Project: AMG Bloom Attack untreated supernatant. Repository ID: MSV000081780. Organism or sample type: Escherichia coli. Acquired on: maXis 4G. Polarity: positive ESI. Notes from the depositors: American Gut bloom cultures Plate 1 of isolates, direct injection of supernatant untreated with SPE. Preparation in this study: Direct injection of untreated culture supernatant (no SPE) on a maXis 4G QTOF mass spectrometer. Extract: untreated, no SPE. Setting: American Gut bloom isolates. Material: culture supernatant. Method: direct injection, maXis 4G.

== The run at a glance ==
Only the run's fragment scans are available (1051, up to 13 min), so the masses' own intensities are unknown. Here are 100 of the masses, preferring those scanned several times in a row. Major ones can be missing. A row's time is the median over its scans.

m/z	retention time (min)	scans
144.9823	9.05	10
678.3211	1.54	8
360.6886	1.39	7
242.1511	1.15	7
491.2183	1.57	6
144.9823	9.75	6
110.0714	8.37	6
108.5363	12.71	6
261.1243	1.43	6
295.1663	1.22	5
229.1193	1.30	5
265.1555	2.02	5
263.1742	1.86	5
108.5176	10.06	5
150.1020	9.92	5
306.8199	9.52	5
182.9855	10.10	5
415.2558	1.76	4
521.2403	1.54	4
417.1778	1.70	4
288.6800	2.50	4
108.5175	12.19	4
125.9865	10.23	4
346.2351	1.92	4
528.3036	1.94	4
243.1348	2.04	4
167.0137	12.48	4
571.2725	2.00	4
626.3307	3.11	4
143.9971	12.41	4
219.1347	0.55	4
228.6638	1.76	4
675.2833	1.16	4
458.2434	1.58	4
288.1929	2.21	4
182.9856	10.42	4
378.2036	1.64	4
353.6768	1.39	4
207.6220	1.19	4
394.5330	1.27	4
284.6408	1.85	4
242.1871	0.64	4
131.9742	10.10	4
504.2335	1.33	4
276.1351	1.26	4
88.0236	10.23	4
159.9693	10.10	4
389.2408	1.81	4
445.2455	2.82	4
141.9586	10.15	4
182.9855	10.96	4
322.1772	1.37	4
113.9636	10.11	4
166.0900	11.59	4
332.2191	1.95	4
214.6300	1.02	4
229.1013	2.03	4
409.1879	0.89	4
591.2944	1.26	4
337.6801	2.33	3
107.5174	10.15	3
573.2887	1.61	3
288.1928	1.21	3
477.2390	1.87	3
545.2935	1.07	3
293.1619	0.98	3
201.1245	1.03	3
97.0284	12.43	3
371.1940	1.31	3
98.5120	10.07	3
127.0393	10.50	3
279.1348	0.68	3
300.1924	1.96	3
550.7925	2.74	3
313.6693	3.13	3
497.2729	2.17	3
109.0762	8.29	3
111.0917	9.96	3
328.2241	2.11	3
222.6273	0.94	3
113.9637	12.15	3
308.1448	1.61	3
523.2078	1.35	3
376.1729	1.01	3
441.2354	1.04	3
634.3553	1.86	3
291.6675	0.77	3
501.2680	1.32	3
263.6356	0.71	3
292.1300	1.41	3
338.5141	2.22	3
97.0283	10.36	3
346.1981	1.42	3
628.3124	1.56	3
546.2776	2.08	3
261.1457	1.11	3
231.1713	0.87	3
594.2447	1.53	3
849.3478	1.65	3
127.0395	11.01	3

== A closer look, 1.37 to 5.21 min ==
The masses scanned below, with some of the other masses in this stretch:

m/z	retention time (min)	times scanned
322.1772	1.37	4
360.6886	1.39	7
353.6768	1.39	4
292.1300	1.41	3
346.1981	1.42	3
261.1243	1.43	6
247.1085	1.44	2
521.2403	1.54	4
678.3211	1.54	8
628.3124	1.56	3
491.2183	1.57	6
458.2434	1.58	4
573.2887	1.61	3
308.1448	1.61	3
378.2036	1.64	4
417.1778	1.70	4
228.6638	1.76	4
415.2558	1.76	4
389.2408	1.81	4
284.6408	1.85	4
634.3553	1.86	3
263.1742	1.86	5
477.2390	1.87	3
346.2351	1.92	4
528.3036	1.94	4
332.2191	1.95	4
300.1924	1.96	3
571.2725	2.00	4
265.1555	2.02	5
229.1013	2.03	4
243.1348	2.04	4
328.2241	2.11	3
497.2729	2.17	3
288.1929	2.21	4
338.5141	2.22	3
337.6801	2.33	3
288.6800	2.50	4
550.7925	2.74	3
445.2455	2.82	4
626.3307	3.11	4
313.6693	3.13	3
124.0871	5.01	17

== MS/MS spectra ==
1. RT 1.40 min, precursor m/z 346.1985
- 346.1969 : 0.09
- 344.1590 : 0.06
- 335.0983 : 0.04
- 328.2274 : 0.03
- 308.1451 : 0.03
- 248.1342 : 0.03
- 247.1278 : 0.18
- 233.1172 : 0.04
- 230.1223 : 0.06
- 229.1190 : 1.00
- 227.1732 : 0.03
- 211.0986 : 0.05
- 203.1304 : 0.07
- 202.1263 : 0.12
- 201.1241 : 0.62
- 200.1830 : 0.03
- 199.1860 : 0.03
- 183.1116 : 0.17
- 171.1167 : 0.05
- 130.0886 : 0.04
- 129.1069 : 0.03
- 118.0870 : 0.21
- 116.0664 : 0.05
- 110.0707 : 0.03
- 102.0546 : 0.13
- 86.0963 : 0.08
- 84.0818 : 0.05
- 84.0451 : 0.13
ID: C15H28N3O6+; most likely C15H27N3O6 as [M+H]+. No structure assigned. Confidence 0.95.
Fragment ions: 84.0451 C4H6NO+; 84.0818 C5H10N+; 86.0963 C5H12N+; 102.0546 C4H8NO2+; 118.0870 C5H12NO2+; 171.1167 C13H15+; 201.1241 C9H17N2O3+; 229.1190 C10H17N2O4+; 247.1278 C10H19N2O5+ (loss of C5H9NO); 346.1969 precursor
Possible structures for C15H27N3O6 [M+H]+ (probability): 0.45 Glu-Val-Val, CC(C)C(NC(=O)C(NC(=O)C(N)CCC(=O)O)C(C)C)C(=O)O; 0.04 Val-Glu-Val, CC(C)C(N)C(=O)NC(CCC(=O)O)C(=O)NC(C(=O)O)C(C)C; 0.03 Leu-Asp-Val, CC(C)CC(N)C(=O)NC(CC(=O)O)C(=O)NC(C(=O)O)C(C)C; 0.48 something else

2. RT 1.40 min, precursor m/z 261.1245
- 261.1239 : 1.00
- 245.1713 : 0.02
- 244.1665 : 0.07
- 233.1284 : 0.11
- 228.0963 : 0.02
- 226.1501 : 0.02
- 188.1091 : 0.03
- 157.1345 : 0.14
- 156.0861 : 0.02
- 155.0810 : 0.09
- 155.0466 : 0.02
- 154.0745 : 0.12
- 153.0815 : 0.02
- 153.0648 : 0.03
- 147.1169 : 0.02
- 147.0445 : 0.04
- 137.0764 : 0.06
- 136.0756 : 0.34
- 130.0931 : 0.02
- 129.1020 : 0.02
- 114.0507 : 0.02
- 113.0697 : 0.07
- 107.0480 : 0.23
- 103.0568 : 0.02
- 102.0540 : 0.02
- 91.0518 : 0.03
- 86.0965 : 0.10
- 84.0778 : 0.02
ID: The ion is C14H17N2O3+. Possibly formed in the source. Confidence 1.00.
Fragment ions: 86.0965 C5H12N+; 129.1020 C6H13N2O+; 136.0756 C8H10NO+; 147.0445 C9H7O2+; 147.1169 C11H15+; 154.0745 C7H10N2O2+•; 155.0810 C7H11N2O2+; 233.1284 C13H17N2O2+ (loss of CO); 261.1239 precursor

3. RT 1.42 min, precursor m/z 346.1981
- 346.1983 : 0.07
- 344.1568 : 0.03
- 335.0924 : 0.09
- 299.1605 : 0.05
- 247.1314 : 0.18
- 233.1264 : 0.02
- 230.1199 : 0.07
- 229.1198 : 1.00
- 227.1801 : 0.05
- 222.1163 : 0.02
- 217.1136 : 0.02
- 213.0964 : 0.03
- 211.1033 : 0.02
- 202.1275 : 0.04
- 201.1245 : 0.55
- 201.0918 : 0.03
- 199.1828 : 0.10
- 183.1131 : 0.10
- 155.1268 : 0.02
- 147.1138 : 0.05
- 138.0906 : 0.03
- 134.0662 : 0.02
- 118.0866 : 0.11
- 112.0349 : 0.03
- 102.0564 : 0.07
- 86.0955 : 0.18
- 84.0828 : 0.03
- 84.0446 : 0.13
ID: C15H28N3O6+; most likely C15H27N3O6 as [M+H]+. No structure assigned. Confidence 0.96.
Fragment ions: 84.0446 C4H6NO+; 118.0866 C5H12NO2+; 147.1138 C6H15N2O2+; 183.1131 C9H15N2O2+; 201.1245 C9H17N2O3+; 229.1198 C10H17N2O4+; 247.1314 C13H17N3O2+•; 299.1605 C14H23N2O5+ (loss of CH5NO); 346.1983 precursor
Possible structures for C15H27N3O6 [M+H]+ (probability): 0.45 Glu-Val-Val, CC(C)C(NC(=O)C(NC(=O)C(N)CCC(=O)O)C(C)C)C(=O)O; 0.04 Val-Glu-Val, CC(C)C(N)C(=O)NC(CCC(=O)O)C(=O)NC(C(=O)O)C(C)C; 0.03 Leu-Asp-Val, CC(C)CC(N)C(=O)NC(CC(=O)O)C(=O)NC(C(=O)O)C(C)C; 0.48 something else

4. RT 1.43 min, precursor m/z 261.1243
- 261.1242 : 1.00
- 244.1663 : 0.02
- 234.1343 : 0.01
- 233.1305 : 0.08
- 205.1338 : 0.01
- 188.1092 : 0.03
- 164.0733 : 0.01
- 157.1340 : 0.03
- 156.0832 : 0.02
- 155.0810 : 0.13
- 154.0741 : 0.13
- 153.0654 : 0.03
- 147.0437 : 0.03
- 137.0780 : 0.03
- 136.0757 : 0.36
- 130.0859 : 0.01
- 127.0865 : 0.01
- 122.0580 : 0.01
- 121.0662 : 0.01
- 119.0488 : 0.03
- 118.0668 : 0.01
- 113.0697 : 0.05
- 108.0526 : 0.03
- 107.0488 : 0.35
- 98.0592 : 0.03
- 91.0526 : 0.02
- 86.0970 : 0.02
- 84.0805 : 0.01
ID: C14H16N2O3, [M+H]+: cyclo(tyrosyl-prolyl) or an isomer (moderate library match). O=C1C(Cc2ccc(O)cc2)N=C(O)C2CCCN12.
Fragment ions: 98.0592 C5H8NO+; 107.0488 C7H7O+; 119.0488 C8H7O+; 127.0865 C6H11N2O+; 136.0757 C8H10NO+; 147.0437 C9H7O2+; 153.0654 C7H9N2O2+; 154.0741 C7H10N2O2+•; 155.0810 C7H11N2O2+; 261.1242 precursor

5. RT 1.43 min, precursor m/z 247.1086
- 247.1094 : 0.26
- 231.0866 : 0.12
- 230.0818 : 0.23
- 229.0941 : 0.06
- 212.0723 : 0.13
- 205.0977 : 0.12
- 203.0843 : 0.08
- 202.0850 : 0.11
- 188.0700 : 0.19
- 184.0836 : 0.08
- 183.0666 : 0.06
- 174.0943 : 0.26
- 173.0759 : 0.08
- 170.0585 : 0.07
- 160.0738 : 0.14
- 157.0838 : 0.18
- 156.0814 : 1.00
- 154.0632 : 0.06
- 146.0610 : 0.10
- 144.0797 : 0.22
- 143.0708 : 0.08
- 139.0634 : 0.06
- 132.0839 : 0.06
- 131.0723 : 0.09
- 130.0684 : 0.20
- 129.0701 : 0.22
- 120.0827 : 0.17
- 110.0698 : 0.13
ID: C13H15N2O3+; most likely C13H14N2O3 as [M+H]+. No structure assigned. Confidence 0.94.
Fragment ions: 129.0701 C10H9+; 143.0708 C7H11O3+; 146.0610 C9H8NO+; 156.0814 C11H10N+ (loss of C2H5NO3); 188.0700 C11H10NO2+ (loss of C2H5NO); 205.0977 C11H13N2O2+ (loss of C2H2O); 212.0723 C13H10NO2+ (loss of H2O + NH3); 230.0818 C13H12NO3+ (loss of NH3); 247.1094 precursor
Possible structures for C13H14N2O3 [M+H]+ (probability): 0.50 O=C(O)C1Cc2c([nH]c3ccccc23)C(CO)N1; 0.04 O=C(O)C1Cc2c([nH]c3ccccc23)CN1CO; 0.03 N-Acetyltryptophan, CC(=O)NC(Cc1c[nH]c2ccccc12)C(=O)O; 0.43 something else

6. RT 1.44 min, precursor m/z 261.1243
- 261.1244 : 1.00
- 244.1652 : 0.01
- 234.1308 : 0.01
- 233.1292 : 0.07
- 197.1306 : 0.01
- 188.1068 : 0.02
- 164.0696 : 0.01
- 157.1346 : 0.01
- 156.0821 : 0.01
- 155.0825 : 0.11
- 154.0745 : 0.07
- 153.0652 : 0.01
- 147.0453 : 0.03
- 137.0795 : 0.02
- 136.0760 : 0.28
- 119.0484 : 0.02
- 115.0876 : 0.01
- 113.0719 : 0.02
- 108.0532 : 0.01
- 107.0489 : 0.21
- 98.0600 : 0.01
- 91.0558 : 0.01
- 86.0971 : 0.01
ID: C14H16N2O3, [M+H]+: cyclo(tyrosyl-prolyl) or an isomer (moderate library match). O=C1C(Cc2ccc(O)cc2)N=C(O)C2CCCN12.
Fragment ions: 98.0600 C5H8NO+; 107.0489 C7H7O+; 113.0719 C5H9N2O+; 119.0484 C8H7O+; 136.0760 C8H10NO+; 147.0453 C9H7O2+; 153.0652 C7H9N2O2+; 154.0745 C7H10N2O2+•; 155.0825 C7H11N2O2+; 188.1068 C12H14NO+ (loss of C2H3NO2); 233.1292 C13H17N2O2+ (loss of CO); 261.1244 precursor

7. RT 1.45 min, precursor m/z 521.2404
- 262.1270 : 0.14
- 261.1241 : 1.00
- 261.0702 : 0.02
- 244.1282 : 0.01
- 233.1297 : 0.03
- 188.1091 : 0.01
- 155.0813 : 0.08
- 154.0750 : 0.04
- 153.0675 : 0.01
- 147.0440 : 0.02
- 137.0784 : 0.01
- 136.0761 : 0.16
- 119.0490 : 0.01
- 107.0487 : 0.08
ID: The ion is C28H33N4O6+. Confidence 1.00.
Fragment ions: 107.0487 C7H7O+; 136.0761 C8H10NO+; 155.0813 C7H11N2O2+; 261.1241 C14H17N2O3+

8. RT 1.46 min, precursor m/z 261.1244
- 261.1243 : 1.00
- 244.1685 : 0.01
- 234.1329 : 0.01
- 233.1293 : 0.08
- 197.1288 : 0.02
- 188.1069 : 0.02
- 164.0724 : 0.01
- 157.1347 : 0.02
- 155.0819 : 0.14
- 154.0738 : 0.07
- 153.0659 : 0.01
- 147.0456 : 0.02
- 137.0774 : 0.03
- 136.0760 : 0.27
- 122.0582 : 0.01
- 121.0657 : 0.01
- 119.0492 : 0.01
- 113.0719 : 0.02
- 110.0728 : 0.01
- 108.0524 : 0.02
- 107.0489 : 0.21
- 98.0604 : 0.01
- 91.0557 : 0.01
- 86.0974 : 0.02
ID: [M+H]+ of C14H16N2O3. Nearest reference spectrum cyclo(tyrosyl-prolyl), O=C1C(Cc2ccc(O)cc2)N=C(O)C2CCCN12; the fit is partial, so an isomer is as likely.
Fragment ions: 98.0604 C5H8NO+; 107.0489 C7H7O+; 113.0719 C5H9N2O+; 119.0492 C8H7O+; 136.0760 C8H10NO+; 153.0659 C7H9N2O2+; 154.0738 C7H10N2O2+•; 155.0819 C7H11N2O2+; 188.1069 C12H14NO+ (loss of C2H3NO2); 233.1293 C13H17N2O2+ (loss of CO); 261.1243 precursor

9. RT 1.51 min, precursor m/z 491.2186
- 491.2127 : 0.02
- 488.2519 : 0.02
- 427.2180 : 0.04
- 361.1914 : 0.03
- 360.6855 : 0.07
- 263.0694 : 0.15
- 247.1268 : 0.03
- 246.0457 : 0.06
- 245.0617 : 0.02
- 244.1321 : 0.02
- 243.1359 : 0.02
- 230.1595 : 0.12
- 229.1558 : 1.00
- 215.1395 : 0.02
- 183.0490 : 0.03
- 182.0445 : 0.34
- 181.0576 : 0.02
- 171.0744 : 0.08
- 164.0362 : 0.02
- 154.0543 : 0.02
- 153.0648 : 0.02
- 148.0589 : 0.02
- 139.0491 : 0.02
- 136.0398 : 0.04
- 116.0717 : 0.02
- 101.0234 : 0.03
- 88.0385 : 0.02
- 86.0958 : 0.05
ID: C20H35N4O8S+; most likely C20H34N4O8S as [M+H]+. No structure assigned. Confidence 0.97.
Fragment ions: 86.0958 C5H12N+; 136.0398 C7H6NO2+; 182.0445 C8H8NO4+; 229.1558 C11H21N2O3+; 427.2180 C19H31N4O7+ (loss of CH4OS); 491.2127 precursor

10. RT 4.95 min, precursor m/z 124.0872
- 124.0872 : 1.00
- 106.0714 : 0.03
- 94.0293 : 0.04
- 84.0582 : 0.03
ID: C6H10N3+; most likely C6H9N3 as [M+H]+. No structure assigned.

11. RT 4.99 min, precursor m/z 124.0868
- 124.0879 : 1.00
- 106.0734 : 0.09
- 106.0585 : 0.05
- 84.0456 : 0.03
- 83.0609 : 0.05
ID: The ion is C6H10N3+. This scan alone may not settle the call.

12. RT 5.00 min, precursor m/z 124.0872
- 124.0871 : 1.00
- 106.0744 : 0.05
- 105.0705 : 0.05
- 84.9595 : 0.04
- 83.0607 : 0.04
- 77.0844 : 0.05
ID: Best ion formula, uncertain: C6H10N3+.

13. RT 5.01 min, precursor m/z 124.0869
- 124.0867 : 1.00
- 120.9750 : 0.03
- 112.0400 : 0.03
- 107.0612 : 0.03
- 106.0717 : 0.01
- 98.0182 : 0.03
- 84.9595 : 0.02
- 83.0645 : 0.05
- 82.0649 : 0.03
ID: C6H10N3+; most likely C6H9N3 as [M+H]+. No structure assigned.

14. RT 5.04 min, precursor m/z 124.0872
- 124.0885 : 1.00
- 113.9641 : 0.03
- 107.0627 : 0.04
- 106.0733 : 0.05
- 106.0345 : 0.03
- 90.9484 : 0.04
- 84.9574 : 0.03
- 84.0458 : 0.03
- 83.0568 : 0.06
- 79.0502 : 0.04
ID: The ion is C6H10N3+. This scan alone may not settle the call.

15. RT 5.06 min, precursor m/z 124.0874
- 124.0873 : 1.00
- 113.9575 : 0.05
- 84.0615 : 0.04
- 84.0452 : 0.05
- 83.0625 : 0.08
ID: Best ion formula, uncertain: C6H10N3+.

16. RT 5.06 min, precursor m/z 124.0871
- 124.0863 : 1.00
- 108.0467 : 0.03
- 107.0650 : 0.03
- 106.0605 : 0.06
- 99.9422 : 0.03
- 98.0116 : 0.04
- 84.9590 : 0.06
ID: The ion is C6H10N3+. This scan alone may not settle the call.

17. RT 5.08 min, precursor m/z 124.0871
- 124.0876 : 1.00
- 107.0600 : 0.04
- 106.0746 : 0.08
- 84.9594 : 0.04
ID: C6H10N3+; most likely C6H9N3 as [M+H]+. No structure assigned.

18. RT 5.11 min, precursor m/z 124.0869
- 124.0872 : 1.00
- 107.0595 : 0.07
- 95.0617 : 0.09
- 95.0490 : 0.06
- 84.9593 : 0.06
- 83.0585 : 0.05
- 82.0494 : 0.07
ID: Best ion formula, uncertain: C6H10N3+. This scan alone may not settle the call.

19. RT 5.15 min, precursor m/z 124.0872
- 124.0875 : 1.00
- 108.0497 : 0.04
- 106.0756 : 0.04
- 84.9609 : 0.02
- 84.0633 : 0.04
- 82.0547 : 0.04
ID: C6H10N3+; most likely C6H9N3 as [M+H]+. No structure assigned.

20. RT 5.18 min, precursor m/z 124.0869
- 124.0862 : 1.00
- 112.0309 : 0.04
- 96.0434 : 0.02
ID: Best ion formula, uncertain: C6H10N3+. This scan alone may not settle the call.

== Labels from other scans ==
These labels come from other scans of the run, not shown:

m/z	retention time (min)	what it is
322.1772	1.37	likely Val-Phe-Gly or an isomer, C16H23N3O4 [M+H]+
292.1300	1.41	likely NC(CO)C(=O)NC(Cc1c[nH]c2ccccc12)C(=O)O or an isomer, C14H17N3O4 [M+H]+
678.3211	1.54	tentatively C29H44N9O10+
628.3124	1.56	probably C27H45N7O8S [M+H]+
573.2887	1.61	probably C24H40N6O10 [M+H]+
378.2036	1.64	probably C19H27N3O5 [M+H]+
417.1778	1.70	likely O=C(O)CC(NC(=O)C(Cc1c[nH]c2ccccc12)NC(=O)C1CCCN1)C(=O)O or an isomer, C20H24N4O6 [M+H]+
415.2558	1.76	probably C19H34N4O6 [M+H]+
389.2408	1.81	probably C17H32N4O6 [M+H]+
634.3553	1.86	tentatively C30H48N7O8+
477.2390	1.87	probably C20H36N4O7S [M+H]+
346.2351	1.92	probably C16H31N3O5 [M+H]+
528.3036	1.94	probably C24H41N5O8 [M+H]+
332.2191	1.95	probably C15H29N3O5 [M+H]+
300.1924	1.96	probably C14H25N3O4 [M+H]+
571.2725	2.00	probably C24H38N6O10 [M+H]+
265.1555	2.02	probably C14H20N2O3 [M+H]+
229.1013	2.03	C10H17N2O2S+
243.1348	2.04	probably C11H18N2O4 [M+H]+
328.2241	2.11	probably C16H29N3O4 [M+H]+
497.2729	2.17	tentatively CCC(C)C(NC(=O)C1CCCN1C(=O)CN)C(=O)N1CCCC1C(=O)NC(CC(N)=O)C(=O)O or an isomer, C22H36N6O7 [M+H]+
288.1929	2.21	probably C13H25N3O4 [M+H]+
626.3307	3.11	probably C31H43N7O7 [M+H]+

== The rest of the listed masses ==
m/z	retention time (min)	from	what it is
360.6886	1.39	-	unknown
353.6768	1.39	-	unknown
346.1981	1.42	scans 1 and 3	probably C15H27N3O6 [M+H]+
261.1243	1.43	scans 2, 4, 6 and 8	tentatively cyclo(tyrosyl-prolyl) or an isomer, C14H16N2O3 [M+H]+
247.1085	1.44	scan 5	probably C13H14N2O3 [M+H]+
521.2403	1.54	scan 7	C28H33N4O6+
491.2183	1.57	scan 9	probably C20H34N4O8S [M+H]+
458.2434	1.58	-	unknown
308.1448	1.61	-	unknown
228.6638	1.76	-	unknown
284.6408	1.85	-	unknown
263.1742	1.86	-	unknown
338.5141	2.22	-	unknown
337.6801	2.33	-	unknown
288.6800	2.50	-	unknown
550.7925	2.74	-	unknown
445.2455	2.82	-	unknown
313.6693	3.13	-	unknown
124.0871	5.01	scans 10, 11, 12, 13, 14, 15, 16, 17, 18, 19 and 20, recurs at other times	probably C6H9N3 [M+H]+ (perhaps background, or a peak's tail)